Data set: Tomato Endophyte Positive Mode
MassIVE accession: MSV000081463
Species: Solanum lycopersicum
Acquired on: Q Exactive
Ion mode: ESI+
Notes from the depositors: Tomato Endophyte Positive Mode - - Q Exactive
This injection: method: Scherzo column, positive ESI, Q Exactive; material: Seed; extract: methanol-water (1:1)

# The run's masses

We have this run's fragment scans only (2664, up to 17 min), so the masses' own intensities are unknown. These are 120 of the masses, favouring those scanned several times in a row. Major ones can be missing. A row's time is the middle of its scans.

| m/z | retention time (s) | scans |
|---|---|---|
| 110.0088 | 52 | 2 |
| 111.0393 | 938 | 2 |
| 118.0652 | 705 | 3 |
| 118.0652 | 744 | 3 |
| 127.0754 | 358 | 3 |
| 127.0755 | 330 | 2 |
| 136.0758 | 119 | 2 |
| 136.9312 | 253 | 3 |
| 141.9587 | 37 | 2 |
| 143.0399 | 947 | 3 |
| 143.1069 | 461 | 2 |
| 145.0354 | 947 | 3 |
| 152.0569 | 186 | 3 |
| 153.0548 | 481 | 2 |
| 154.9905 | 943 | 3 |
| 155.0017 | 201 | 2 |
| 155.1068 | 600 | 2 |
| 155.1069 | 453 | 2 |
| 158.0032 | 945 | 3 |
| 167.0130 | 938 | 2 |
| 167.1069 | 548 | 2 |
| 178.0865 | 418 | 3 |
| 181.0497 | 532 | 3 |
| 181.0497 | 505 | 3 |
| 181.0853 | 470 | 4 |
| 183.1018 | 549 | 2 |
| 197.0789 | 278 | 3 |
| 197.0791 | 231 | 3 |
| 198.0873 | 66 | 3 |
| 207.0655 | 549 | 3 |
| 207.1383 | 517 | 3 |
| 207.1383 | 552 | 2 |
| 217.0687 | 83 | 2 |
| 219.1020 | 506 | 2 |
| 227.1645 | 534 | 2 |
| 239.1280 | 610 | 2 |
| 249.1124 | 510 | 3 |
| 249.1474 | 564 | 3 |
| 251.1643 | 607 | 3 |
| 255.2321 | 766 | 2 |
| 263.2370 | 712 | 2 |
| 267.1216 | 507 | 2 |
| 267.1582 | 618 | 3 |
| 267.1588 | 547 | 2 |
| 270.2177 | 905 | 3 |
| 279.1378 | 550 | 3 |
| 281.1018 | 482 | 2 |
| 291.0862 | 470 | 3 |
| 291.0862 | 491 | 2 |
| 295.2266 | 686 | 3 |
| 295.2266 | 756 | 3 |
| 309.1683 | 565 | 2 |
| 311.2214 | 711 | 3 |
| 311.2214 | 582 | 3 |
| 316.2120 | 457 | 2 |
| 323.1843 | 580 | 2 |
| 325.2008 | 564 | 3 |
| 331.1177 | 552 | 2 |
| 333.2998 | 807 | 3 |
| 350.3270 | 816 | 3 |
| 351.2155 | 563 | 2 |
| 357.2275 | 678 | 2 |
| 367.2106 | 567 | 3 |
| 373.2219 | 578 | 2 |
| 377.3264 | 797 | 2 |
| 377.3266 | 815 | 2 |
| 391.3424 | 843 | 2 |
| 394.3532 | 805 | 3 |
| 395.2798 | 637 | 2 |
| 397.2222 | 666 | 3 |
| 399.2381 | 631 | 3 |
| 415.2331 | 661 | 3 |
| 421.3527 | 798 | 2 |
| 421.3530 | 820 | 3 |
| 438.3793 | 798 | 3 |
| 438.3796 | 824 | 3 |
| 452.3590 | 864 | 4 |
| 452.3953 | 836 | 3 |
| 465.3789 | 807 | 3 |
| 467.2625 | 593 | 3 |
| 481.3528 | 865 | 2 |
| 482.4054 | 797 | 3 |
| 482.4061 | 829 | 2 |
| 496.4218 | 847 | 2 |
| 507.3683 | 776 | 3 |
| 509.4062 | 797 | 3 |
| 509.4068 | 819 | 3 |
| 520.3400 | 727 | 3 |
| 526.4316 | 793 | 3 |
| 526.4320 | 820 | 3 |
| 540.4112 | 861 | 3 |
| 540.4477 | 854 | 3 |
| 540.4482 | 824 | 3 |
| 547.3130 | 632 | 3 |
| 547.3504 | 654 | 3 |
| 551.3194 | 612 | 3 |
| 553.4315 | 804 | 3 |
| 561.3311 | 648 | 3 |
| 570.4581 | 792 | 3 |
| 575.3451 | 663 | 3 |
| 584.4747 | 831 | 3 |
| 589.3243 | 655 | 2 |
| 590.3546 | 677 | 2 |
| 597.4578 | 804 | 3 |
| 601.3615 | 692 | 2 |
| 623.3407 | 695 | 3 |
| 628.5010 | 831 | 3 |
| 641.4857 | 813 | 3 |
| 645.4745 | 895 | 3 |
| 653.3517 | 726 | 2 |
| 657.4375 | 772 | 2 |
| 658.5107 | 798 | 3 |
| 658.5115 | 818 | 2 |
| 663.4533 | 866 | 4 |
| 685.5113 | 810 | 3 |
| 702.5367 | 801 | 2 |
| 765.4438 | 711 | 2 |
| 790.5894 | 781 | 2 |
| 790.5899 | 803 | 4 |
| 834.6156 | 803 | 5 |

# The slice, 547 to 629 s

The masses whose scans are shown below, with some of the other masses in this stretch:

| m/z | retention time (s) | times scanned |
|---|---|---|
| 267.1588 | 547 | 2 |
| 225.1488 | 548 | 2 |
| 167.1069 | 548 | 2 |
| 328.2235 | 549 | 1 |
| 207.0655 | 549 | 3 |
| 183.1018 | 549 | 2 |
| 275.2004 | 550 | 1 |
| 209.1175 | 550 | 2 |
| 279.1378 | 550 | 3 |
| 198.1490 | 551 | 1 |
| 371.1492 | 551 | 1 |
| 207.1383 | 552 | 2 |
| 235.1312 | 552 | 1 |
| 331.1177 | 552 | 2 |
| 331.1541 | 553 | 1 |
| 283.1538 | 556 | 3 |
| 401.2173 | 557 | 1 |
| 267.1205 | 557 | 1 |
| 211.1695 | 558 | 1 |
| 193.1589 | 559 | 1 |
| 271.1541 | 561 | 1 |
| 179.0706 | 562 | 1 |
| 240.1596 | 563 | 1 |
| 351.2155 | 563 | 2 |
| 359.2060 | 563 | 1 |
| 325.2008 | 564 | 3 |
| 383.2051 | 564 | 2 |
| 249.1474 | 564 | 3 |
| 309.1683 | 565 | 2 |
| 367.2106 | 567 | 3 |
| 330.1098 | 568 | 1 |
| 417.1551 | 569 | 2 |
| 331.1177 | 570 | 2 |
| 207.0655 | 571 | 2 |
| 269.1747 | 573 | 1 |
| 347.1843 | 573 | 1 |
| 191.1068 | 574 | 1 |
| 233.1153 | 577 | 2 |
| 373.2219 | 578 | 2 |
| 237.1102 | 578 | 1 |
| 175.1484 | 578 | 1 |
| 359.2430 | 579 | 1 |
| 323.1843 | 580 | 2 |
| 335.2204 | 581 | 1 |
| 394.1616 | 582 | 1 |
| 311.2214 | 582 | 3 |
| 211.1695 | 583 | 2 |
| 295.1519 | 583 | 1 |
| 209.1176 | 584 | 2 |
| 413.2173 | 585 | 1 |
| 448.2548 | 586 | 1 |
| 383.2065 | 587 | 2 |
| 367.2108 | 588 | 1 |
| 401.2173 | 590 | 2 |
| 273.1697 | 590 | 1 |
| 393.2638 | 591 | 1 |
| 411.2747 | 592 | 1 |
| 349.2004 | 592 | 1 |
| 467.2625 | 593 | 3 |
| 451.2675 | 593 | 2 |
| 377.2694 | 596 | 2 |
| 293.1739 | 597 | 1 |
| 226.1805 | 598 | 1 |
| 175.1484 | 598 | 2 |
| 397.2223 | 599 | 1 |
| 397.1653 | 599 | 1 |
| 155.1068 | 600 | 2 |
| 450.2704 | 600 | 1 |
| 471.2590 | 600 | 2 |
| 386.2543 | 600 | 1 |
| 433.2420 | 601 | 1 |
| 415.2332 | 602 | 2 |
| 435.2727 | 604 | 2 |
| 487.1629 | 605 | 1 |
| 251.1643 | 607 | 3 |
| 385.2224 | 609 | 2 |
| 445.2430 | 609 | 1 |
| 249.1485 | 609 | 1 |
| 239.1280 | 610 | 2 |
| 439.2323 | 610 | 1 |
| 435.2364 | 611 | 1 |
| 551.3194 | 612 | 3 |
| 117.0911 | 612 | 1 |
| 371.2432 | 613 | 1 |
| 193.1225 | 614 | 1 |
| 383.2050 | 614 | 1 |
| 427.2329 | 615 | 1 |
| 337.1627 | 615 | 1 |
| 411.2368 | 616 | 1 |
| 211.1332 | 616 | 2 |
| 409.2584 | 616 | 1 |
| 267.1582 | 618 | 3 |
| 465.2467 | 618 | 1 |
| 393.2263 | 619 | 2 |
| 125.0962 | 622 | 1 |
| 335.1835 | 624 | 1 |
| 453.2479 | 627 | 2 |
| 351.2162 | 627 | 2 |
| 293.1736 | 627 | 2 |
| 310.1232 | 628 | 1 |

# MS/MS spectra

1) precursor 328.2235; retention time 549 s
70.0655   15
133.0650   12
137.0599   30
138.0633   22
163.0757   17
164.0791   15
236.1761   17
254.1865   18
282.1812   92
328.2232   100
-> C16H30N3O4+; most likely C16H29N3O4 as [M+H]+. No structure assigned.
Peaks:
  m/z 328.2232 C16H30N3O4+ precursor
  m/z 282.1812 C14H24N3O3+ loss of C2H6O
  m/z 254.1865 C13H24N3O2+ loss of C3H6O2
  m/z 236.1761 C13H22N3O+ loss of C3H8O3
  m/z 163.0757 C10H11O2+
  m/z 137.0599 C8H9O2+
  m/z 133.0650 C9H9O+
  m/z 70.0655 C4H8N+

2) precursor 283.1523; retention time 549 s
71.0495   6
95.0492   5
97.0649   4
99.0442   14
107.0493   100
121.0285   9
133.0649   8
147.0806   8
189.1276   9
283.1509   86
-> Best ion formula, uncertain: C13H24NaO5+. This ion alone may not settle the call.
Peaks:
  m/z 283.1509 C13H24NaO5+ precursor
  m/z 189.1276 C13H17O+
  m/z 147.0806 C10H11O+
  m/z 133.0649 C9H9O+
  m/z 121.0285 C7H5O2+
  m/z 107.0493 C7H7O+
  m/z 99.0442 C5H7O2+
  m/z 97.0649 C6H9O+
  m/z 95.0492 C6H7O+
  m/z 71.0495 C4H7O+

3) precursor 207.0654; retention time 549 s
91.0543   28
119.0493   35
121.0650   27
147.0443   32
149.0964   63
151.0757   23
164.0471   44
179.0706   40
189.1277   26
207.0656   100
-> Composition C11H11O4+; not identified further.
Peaks:
  m/z 207.0656 C11H11O4+ precursor
  m/z 179.0706 C10H11O3+ loss of CO
  m/z 164.0471 C9H8O3+•
  m/z 151.0757 C9H11O2+ loss of C2O2
  m/z 147.0443 C9H7O2+ loss of C2H4O2
  m/z 121.0650 C8H9O+ loss of C3H2O3
  m/z 119.0493 C8H7O+ loss of C3H4O3
  m/z 91.0543 C7H7+

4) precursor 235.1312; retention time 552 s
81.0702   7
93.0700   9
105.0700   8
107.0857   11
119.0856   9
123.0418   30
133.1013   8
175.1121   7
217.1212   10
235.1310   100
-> Best ion formula, uncertain: C12H20NaO3+. This ion alone may not settle the call.
Peaks:
  m/z 235.1310 C12H20NaO3+ precursor
  m/z 217.1212 C12H18NaO2+ loss of H2O
  m/z 175.1121 C12H15O+
  m/z 133.1013 C10H13+
  m/z 123.0418 C5H8NaO2+
  m/z 119.0856 C9H11+
  m/z 107.0857 C8H11+
  m/z 105.0700 C8H9+
  m/z 93.0700 C7H9+
  m/z 81.0702 C6H9+

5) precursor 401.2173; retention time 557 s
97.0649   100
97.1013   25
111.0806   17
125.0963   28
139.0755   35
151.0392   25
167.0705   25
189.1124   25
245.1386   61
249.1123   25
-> Best ion formula, uncertain: C20H33O8+. This spectrum alone may not be enough to confirm it.
Peaks:
  m/z 245.1386 C12H21O5+
  m/z 189.1124 C9H17O4+
  m/z 167.0705 C9H11O3+
  m/z 151.0392 C8H7O3+
  m/z 139.0755 C8H11O2+
  m/z 125.0963 C8H13O+
  m/z 111.0806 C7H11O+
  m/z 97.1013 C7H13+
  m/z 97.0649 C6H9O+

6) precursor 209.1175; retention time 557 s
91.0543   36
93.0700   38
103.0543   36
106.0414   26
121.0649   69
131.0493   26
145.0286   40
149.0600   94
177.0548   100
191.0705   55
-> Composition C12H17O3+; not identified further.
Peaks:
  m/z 149.0600 C9H9O2+ loss of C3H8O
  m/z 131.0493 C9H7O+
  m/z 121.0649 C8H9O+ loss of C4H8O2
  m/z 106.0414 C7H6O+•
  m/z 103.0543 C8H7+
  m/z 93.0700 C7H9+
  m/z 91.0543 C7H7+

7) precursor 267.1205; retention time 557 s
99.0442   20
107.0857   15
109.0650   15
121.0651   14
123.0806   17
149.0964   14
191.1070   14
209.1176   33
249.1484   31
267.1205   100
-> C12H20NaO5+; most likely C12H20O5 as [M+Na]+. No structure assigned.
Peaks:
  m/z 267.1205 C12H20NaO5+ precursor
  m/z 209.1176 C12H17O3+
  m/z 191.1070 C12H15O2+
  m/z 149.0964 C10H13O+
  m/z 123.0806 C8H11O+
  m/z 121.0651 C8H9O+
  m/z 109.0650 C7H9O+
  m/z 107.0857 C8H11+
  m/z 99.0442 C5H7O2+

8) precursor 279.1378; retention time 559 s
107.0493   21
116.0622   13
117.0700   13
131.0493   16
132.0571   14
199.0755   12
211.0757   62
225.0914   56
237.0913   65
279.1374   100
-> C19H19O2+; most likely C19H18O2 as [M+H]+. No structure assigned.
Peaks:
  m/z 279.1374 C19H19O2+ precursor
  m/z 237.0913 C16H13O2+ loss of C3H6
  m/z 225.0914 C15H13O2+ loss of C4H6
  m/z 211.0757 C14H11O2+ loss of C5H8
  m/z 199.0755 C13H11O2+ loss of C6H8
  m/z 132.0571 C9H8O+•
  m/z 131.0493 C9H7O+
  m/z 117.0700 C9H9+
  m/z 116.0622 C9H8+•
  m/z 107.0493 C7H7O+
Possible structures (probability):
  Oc1ccc2cc1Oc1ccc(cc1)CCC=CC=CC2 as [M+H]+: 0.13
  Oc1ccc2cc1Oc1ccc(cc1)CCC=CC(O)CC2 as [M+H-H2O]+: 0.04
  not listed: 0.83

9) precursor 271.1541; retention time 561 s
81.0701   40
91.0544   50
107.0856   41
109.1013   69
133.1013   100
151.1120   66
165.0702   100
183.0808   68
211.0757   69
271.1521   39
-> Composition C14H23O5+; not identified further.
Peaks:
  m/z 271.1521 C14H23O5+ precursor
  m/z 183.0808 C13H11O+
  m/z 151.1120 C10H15O+
  m/z 133.1013 C10H13+
  m/z 109.1013 C8H13+
  m/z 107.0856 C8H11+
  m/z 91.0544 C7H7+
  m/z 81.0701 C6H9+

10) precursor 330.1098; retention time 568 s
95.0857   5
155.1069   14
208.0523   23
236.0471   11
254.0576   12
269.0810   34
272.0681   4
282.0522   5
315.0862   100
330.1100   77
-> By mass alone: 155.1069 C9H15O2+, 95.0857 C7H11+. Ranked ion formulas (unconfirmed): C14H21NO6P+, score 0.45; C16H16N3O5+, score 0.09.

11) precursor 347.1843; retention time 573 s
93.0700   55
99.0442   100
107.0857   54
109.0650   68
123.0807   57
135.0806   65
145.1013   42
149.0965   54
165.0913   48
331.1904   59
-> Best ion formula, uncertain: C18H28NaO5+. This ion alone may not settle the call.
Peaks:
  m/z 165.0913 C10H13O2+
  m/z 149.0965 C10H13O+
  m/z 145.1013 C11H13+
  m/z 135.0806 C9H11O+
  m/z 123.0807 C8H11O+
  m/z 109.0650 C7H9O+
  m/z 107.0857 C8H11+
  m/z 99.0442 C5H7O2+
  m/z 93.0700 C7H9+

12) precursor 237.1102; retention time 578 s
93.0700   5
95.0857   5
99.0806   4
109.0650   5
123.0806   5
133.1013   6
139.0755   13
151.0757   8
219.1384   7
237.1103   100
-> Best ion formula, uncertain: C11H18NaO4+. This spectrum alone may not be enough to confirm it.
Peaks:
  m/z 237.1103 C11H18NaO4+ precursor
  m/z 151.0757 C9H11O2+
  m/z 139.0755 C8H11O2+ loss of C3H7NaO2
  m/z 133.1013 C10H13+
  m/z 123.0806 C8H11O+
  m/z 109.0650 C7H9O+
  m/z 99.0806 C6H11O+
  m/z 95.0857 C7H11+
  m/z 93.0700 C7H9+

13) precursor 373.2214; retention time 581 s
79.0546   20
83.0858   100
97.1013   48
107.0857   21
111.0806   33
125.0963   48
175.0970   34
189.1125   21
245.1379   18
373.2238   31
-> Best ion formula, uncertain: C19H33O7+. A better scan would help confirm this.
Peaks:
  m/z 373.2238 C19H33O7+ precursor
  m/z 245.1379 C12H21O5+
  m/z 189.1125 C9H17O4+
  m/z 175.0970 C8H15O4+
  m/z 125.0963 C8H13O+
  m/z 111.0806 C7H11O+
  m/z 107.0857 C8H11+
  m/z 97.1013 C7H13+
  m/z 83.0858 C6H11+
  m/z 79.0546 C6H7+

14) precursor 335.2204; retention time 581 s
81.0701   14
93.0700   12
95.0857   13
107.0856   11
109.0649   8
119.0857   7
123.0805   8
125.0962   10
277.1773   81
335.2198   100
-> By mass alone: 125.0962 C8H13O+, 123.0805 C8H11O+, 119.0857 C9H11+, 109.0649 C7H9O+, 107.0856 C8H11+, 95.0857 C7H11+, 93.0700 C7H9+, 81.0701 C6H9+. Ranked ion formulas (unconfirmed): C18H32NaO4+, score 0.09.

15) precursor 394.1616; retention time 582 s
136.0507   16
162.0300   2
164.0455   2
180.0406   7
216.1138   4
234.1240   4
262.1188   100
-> Precursor loses C5H8O4 to 262.1188. Ranked ion formulas (unconfirmed): C18H24N3O7+, score 0.78. If right, neutral C18H23N3O7, [M+H]+. Assuming C18H24N3O7+: assigned ions: 262.1188 C13H16N3O3+, 180.0406 C7H6N3O3+, 136.0507 C6H6N3O+.

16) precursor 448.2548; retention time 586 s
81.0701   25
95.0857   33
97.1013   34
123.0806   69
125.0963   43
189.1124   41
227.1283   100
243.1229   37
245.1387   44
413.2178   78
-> Best ion formula, uncertain: C21H38NO9+.
Peaks:
  m/z 413.2178 C21H33O8+ loss of H2O + NH3
  m/z 245.1387 C12H21O5+
  m/z 243.1229 C12H19O5+
  m/z 227.1283 C12H19O4+
  m/z 189.1124 C9H17O4+
  m/z 125.0963 C8H13O+
  m/z 123.0806 C8H11O+
  m/z 97.1013 C7H13+
  m/z 95.0857 C7H11+
  m/z 81.0701 C6H9+

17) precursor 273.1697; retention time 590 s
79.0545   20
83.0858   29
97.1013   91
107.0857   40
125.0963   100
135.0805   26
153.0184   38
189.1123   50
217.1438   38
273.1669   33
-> C14H25O5+; most likely C14H24O5 as [M+H]+. No structure assigned.
Peaks:
  m/z 273.1669 C14H25O5+ precursor
  m/z 217.1438 C11H21O4+ loss of C3H4O
  m/z 189.1123 C9H17O4+ loss of C5H8O
  m/z 135.0805 C9H11O+
  m/z 125.0963 C8H13O+
  m/z 107.0857 C8H11+
  m/z 97.1013 C7H13+
  m/z 83.0858 C6H11+
  m/z 79.0545 C6H7+

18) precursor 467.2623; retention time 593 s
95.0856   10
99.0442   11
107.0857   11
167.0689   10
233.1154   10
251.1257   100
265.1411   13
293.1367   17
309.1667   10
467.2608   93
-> Best ion formula, uncertain: C23H40NaO8+. This spectrum alone may not be enough to confirm it.
Peaks:
  m/z 467.2608 C23H40NaO8+ precursor
  m/z 309.1667 C15H26NaO5+
  m/z 293.1367 C14H22NaO5+
  m/z 265.1411 C13H22NaO4+
  m/z 251.1257 C12H20NaO4+
  m/z 233.1154 C12H18NaO3+
  m/z 167.0689 C7H12NaO3+
  m/z 107.0857 C8H11+
  m/z 99.0442 C5H7O2+
  m/z 95.0856 C7H11+

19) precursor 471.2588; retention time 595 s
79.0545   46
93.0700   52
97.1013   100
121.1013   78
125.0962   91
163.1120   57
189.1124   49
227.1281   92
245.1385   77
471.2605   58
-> C24H39O9+; most likely C24H38O9 as [M+H]+. No structure assigned.
Peaks:
  m/z 471.2605 C24H39O9+ precursor
  m/z 245.1385 C12H21O5+
  m/z 227.1281 C12H19O4+
  m/z 189.1124 C9H17O4+
  m/z 163.1120 C11H15O+
  m/z 125.0962 C8H13O+
  m/z 121.1013 C9H13+
  m/z 97.1013 C7H13+
  m/z 93.0700 C7H9+
  m/z 79.0545 C6H7+

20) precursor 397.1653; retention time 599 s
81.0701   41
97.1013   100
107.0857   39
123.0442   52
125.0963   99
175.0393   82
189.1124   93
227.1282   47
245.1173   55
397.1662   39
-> Best ion formula, uncertain: C23H25O6+.
Peaks:
  m/z 397.1662 C23H25O6+ precursor
  m/z 245.1173 C15H17O3+
  m/z 227.1282 C12H19O4+
  m/z 189.1124 C9H17O4+
  m/z 175.0393 C10H7O3+
  m/z 125.0963 C8H13O+
  m/z 123.0442 C7H7O2+
  m/z 107.0857 C8H11+
  m/z 97.1013 C7H13+
  m/z 81.0701 C6H9+

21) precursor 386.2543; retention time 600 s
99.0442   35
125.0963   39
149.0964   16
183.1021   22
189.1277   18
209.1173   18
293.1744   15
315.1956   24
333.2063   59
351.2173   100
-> Best ion formula, uncertain: C20H36NO6+.
Peaks:
  m/z 351.2173 C20H31O5+ loss of H2O + NH3
  m/z 333.2063 C20H29O4+ loss of 2 H2O + NH3
  m/z 315.1956 C20H27O3+
  m/z 293.1744 C17H25O4+
  m/z 209.1173 C12H17O3+
  m/z 189.1277 C13H17O+
  m/z 183.1021 C10H15O3+
  m/z 149.0964 C10H13O+
  m/z 125.0963 C8H13O+
  m/z 99.0442 C5H7O2+

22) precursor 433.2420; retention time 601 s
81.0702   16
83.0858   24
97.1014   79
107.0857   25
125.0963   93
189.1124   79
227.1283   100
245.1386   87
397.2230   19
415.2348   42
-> Likely magnesium adduct ion: MgC18H39N3O5S+.

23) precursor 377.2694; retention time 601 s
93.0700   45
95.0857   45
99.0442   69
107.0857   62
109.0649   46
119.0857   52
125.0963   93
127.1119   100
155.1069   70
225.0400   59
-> Best ion formula, uncertain: C23H37O4+. A better scan would help confirm this.
Peaks:
  m/z 155.1069 C9H15O2+
  m/z 127.1119 C8H15O+
  m/z 125.0963 C8H13O+
  m/z 119.0857 C9H11+
  m/z 109.0649 C7H9O+
  m/z 107.0857 C8H11+
  m/z 99.0442 C5H7O2+
  m/z 95.0857 C7H11+
  m/z 93.0700 C7H9+

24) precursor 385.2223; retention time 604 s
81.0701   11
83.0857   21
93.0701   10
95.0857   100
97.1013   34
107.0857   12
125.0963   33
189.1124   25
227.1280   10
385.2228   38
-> Ranked ion formulas (unconfirmed): C20H33O7+, score 0.89. Assuming C20H33O7+: fragments: 227.1280 C12H19O4+, 189.1124 C9H17O4+, 125.0963 C8H13O+, 107.0857 C8H11+, 97.1013 C7H13+, 95.0857 C7H11+, 93.0701 C7H9+, 83.0857 C6H11+, 81.0701 C6H9+.

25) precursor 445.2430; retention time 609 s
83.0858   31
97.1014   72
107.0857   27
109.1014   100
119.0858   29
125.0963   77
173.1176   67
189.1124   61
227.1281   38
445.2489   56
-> Ranked ion formulas (unconfirmed): C22H37O9+, score 0.86. Assuming C22H37O9+: assigned ions: 227.1281 C12H19O4+, 189.1124 C9H17O4+, 173.1176 C9H17O3+, 125.0963 C8H13O+, 119.0858 C9H11+, 109.1014 C8H13+, 107.0857 C8H11+, 97.1014 C7H13+, 83.0858 C6H11+.

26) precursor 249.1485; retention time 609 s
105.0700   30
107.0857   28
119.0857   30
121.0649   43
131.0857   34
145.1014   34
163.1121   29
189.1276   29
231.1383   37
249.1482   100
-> Composition C15H21O3+; not identified further. A better scan would help confirm this.
Peaks:
  m/z 249.1482 C15H21O3+ precursor
  m/z 231.1383 C15H19O2+ loss of H2O
  m/z 189.1276 C13H17O+ loss of C2H4O2
  m/z 163.1121 C11H15O+ loss of C4H6O2
  m/z 145.1014 C11H13+
  m/z 131.0857 C10H11+
  m/z 121.0649 C8H9O+
  m/z 119.0857 C9H11+
  m/z 107.0857 C8H11+
  m/z 105.0700 C8H9+

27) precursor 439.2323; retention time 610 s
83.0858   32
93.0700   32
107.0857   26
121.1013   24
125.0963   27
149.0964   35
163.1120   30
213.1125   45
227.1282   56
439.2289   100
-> Best ion formula, uncertain: C21H36NaO8+. This ion alone may not settle the call.
Peaks:
  m/z 439.2289 C21H36NaO8+ precursor
  m/z 227.1282 C12H19O4+
  m/z 213.1125 C11H17O4+
  m/z 163.1120 C11H15O+
  m/z 149.0964 C10H13O+
  m/z 125.0963 C8H13O+
  m/z 121.1013 C9H13+
  m/z 107.0857 C8H11+
  m/z 93.0700 C7H9+
  m/z 83.0858 C6H11+

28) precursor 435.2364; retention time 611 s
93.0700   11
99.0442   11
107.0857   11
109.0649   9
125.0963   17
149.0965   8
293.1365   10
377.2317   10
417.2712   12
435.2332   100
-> By mass alone: 149.0965 C10H13O+, 125.0963 C8H13O+, 109.0649 C7H9O+, 107.0857 C8H11+, 99.0442 C5H7O2+, 93.0700 C7H9+.

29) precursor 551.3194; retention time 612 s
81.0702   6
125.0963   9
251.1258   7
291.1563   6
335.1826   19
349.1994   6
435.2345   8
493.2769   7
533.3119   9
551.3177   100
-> Best ion formula, uncertain: C28H48NaO9+.
Peaks:
  m/z 551.3177 C28H48NaO9+ precursor
  m/z 493.2769 C25H42NaO8+ loss of C3H6O
  m/z 435.2345 C22H36NaO7+
  m/z 349.1994 C18H30NaO5+
  m/z 335.1826 C17H28NaO5+
  m/z 291.1563 C15H24NaO4+
  m/z 251.1258 C12H20NaO4+
  m/z 125.0963 C8H13O+
  m/z 81.0702 C6H9+

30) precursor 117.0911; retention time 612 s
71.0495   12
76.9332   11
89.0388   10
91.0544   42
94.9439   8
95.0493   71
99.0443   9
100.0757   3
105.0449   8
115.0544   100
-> C6H13O2+; most likely C6H12O2 as [M+H]+. No structure assigned.

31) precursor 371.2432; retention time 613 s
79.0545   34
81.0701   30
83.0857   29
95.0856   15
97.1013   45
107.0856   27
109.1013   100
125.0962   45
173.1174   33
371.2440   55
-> Ranked ion formulas (unconfirmed): C20H35O6+, score 0.90. If right, neutral C20H34O6, [M+H]+. Assuming C20H35O6+: fragments: 173.1174 C9H17O3+, 125.0962 C8H13O+, 109.1013 C8H13+, 107.0856 C8H11+, 97.1013 C7H13+, 95.0856 C7H11+, 83.0857 C6H11+, 81.0701 C6H9+, 79.0545 C6H7+. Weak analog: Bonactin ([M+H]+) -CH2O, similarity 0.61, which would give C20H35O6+.

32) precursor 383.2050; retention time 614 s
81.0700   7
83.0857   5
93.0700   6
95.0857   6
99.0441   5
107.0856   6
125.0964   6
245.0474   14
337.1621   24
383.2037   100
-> Best ion formula, uncertain: C18H32NaO7+. This ion alone may not settle the call.
Peaks:
  m/z 383.2037 C18H32NaO7+ precursor
  m/z 337.1621 C16H26NaO6+ loss of C2H6O
  m/z 125.0964 C8H13O+
  m/z 107.0856 C8H11+
  m/z 99.0441 C5H7O2+
  m/z 95.0857 C7H11+
  m/z 93.0700 C7H9+
  m/z 83.0857 C6H11+
  m/z 81.0700 C6H9+

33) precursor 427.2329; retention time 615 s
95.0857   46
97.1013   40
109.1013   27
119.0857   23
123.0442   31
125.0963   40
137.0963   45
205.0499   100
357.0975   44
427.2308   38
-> Ranked ion formulas (unconfirmed): C22H35O8+, score 0.88. Assuming C22H35O8+: assigned product ions: 205.0499 C11H9O4+, 137.0963 C9H13O+, 125.0963 C8H13O+, 123.0442 C7H7O2+, 119.0857 C9H11+, 109.1013 C8H13+, 97.1013 C7H13+, 95.0857 C7H11+.

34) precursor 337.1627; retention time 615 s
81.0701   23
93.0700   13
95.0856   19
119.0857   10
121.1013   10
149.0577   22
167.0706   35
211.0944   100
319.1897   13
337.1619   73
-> C16H26NaO6+; most likely C16H26O6 as [M+Na]+. No structure assigned.
Peaks:
  m/z 337.1619 C16H26NaO6+ precursor
  m/z 211.0944 C9H16NaO4+
  m/z 167.0706 C9H11O3+
  m/z 149.0577 C7H10NaO2+
  m/z 121.1013 C9H13+
  m/z 119.0857 C9H11+
  m/z 95.0856 C7H11+
  m/z 93.0700 C7H9+
  m/z 81.0701 C6H9+

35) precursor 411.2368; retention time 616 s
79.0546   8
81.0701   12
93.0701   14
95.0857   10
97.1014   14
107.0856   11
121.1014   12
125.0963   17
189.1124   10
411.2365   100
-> Best ion formula, uncertain: C22H35O7+. This ion alone may not settle the call.
Peaks:
  m/z 411.2365 C22H35O7+ precursor
  m/z 189.1124 C9H17O4+
  m/z 125.0963 C8H13O+
  m/z 121.1014 C9H13+
  m/z 107.0856 C8H11+
  m/z 97.1014 C7H13+
  m/z 95.0857 C7H11+
  m/z 93.0701 C7H9+
  m/z 81.0701 C6H9+
  m/z 79.0546 C6H7+

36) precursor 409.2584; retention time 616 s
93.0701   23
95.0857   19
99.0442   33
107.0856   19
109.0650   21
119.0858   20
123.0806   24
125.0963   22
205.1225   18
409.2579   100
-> Best ion formula, uncertain: C23H37O6+. This spectrum alone may not be enough to confirm it.
Peaks:
  m/z 409.2579 C23H37O6+ precursor
  m/z 205.1225 C13H17O2+
  m/z 125.0963 C8H13O+
  m/z 123.0806 C8H11O+
  m/z 119.0858 C9H11+
  m/z 109.0650 C7H9O+
  m/z 107.0856 C8H11+
  m/z 99.0442 C5H7O2+
  m/z 95.0857 C7H11+
  m/z 93.0701 C7H9+

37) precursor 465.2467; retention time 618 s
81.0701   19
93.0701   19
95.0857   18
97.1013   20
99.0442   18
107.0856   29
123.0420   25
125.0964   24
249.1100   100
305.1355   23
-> By mass alone: 125.0964 C8H13O+, 107.0856 C8H11+, 99.0442 C5H7O2+, 97.1013 C7H13+, 95.0857 C7H11+, 93.0701 C7H9+, 81.0701 C6H9+.

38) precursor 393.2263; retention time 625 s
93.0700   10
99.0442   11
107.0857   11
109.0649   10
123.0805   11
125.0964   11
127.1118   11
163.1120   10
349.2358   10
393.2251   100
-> C20H34NaO6+; most likely C20H34O6 as [M+Na]+. No structure assigned.
Peaks:
  m/z 393.2251 C20H34NaO6+ precursor
  m/z 349.2358 C19H34NaO4+ loss of CO2
  m/z 163.1120 C11H15O+
  m/z 127.1118 C8H15O+
  m/z 125.0964 C8H13O+
  m/z 123.0805 C8H11O+
  m/z 109.0649 C7H9O+
  m/z 107.0857 C8H11+
  m/z 99.0442 C5H7O2+
  m/z 93.0700 C7H9+

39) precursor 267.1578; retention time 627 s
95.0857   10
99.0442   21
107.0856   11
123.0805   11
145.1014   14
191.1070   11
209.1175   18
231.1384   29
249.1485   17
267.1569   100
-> Precursor loses H2O to 249.1485. By mass alone: 145.1014 C11H13+, 123.0805 C8H11O+, 107.0856 C8H11+, 99.0442 C5H7O2+, 95.0857 C7H11+.

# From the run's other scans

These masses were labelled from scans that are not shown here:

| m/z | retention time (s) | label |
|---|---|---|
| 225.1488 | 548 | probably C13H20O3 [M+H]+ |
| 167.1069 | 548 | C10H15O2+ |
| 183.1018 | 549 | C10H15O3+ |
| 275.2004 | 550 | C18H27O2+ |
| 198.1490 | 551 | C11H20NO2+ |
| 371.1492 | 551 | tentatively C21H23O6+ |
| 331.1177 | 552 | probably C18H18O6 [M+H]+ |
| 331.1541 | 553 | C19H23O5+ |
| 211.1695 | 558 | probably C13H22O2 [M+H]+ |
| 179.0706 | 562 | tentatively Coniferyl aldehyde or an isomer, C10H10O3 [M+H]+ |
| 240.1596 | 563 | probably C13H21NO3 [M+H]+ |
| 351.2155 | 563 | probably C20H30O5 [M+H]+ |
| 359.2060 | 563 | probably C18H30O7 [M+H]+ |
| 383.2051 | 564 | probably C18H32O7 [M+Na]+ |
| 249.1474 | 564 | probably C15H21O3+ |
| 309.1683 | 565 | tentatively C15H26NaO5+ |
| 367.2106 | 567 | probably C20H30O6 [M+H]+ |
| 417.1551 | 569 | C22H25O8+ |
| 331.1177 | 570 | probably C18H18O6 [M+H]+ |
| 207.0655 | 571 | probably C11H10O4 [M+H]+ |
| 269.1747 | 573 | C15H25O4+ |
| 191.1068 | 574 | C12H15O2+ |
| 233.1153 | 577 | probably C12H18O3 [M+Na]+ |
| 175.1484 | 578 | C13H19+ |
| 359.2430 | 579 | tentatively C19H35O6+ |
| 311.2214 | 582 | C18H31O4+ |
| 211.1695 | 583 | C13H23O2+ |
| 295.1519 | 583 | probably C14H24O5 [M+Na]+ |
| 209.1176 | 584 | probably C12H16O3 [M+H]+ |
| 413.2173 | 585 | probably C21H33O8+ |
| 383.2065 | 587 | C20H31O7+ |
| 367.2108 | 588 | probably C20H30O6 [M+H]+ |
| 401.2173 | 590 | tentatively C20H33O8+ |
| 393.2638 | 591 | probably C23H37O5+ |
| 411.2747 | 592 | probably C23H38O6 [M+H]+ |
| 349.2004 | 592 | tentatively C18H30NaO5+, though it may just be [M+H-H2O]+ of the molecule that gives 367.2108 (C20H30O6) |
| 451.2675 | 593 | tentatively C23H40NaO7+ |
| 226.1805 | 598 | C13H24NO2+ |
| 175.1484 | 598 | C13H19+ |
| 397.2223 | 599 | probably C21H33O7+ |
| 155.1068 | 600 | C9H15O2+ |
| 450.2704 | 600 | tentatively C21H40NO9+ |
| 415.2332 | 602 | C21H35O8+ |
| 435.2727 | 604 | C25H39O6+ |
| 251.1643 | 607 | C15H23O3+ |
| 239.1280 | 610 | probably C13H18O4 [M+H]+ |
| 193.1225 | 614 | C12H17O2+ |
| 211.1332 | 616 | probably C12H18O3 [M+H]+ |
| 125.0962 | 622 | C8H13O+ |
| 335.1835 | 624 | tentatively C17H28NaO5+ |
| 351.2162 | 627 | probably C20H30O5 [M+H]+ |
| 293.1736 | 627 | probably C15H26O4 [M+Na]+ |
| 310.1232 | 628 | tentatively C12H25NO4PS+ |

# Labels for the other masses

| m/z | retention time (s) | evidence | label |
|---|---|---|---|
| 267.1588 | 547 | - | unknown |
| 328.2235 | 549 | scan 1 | probably C16H29N3O4 [M+H]+ |
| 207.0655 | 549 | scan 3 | C11H11O4+ |
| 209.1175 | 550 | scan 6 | C12H17O3+ |
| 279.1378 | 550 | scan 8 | probably C19H18O2 [M+H]+ |
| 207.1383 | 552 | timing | probably [M+H-H2O]+ of the molecule that gives 225.1488 (C13H20O3) |
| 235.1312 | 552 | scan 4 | tentatively C12H20NaO3+ |
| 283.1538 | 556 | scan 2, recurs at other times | tentatively C13H24NaO5+ (perhaps background, or a peak's tail) |
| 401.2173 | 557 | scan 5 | tentatively C20H33O8+ |
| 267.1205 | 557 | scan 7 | probably C12H20O5 [M+Na]+ |
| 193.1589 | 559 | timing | probably [M+H-H2O]+ of the molecule that gives 211.1695 (C13H22O2) |
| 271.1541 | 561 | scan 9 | C14H23O5+ |
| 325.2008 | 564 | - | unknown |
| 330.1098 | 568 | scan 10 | unknown |
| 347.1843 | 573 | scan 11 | tentatively C18H28NaO5+ |
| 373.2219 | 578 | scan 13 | tentatively C19H33O7+ |
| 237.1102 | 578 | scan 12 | tentatively C11H18NaO4+ |
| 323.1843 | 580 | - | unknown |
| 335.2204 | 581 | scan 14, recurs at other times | unknown (perhaps background, or a peak's tail) |
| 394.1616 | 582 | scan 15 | unknown |
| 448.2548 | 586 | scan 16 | tentatively C21H38NO9+ |
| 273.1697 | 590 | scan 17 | probably C14H24O5 [M+H]+ |
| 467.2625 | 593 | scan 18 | tentatively C23H40NaO8+ |
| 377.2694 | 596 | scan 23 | tentatively C23H37O4+ |
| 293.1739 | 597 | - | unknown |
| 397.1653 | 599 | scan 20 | tentatively C23H25O6+ |
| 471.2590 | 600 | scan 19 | probably C24H38O9 [M+H]+ |
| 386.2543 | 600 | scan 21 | tentatively C20H36NO6+ |
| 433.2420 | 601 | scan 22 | probably a magnesium adduct ion |
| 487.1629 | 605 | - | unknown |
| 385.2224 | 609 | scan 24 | unknown |
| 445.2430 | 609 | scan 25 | unknown |
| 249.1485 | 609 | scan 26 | probably C15H21O3+ |
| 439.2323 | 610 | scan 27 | tentatively C21H36NaO8+ |
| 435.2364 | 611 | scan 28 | unknown |
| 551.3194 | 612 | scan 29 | tentatively C28H48NaO9+ |
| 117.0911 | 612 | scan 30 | probably C6H12O2 [M+H]+ |
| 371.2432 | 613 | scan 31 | unknown |
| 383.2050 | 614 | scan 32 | tentatively C18H32NaO7+ |
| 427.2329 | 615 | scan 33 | unknown |
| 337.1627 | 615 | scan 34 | probably C16H26O6 [M+Na]+ |
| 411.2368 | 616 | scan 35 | tentatively C22H35O7+ |
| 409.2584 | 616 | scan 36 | tentatively C23H37O6+ |
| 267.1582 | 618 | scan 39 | unknown |
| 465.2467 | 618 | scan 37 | unknown |
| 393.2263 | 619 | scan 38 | probably C20H34O6 [M+Na]+ |
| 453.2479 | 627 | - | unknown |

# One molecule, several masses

- At 548 s, 2 masses probably come from one molecule, C13H20O3: 225.1488 [M+H]+ and 207.1383 [M+H-H2O]+.
- At 558 s, 2 masses probably come from one molecule, C13H22O2: 211.1695 [M+H]+ and 193.1589 [M+H-H2O]+.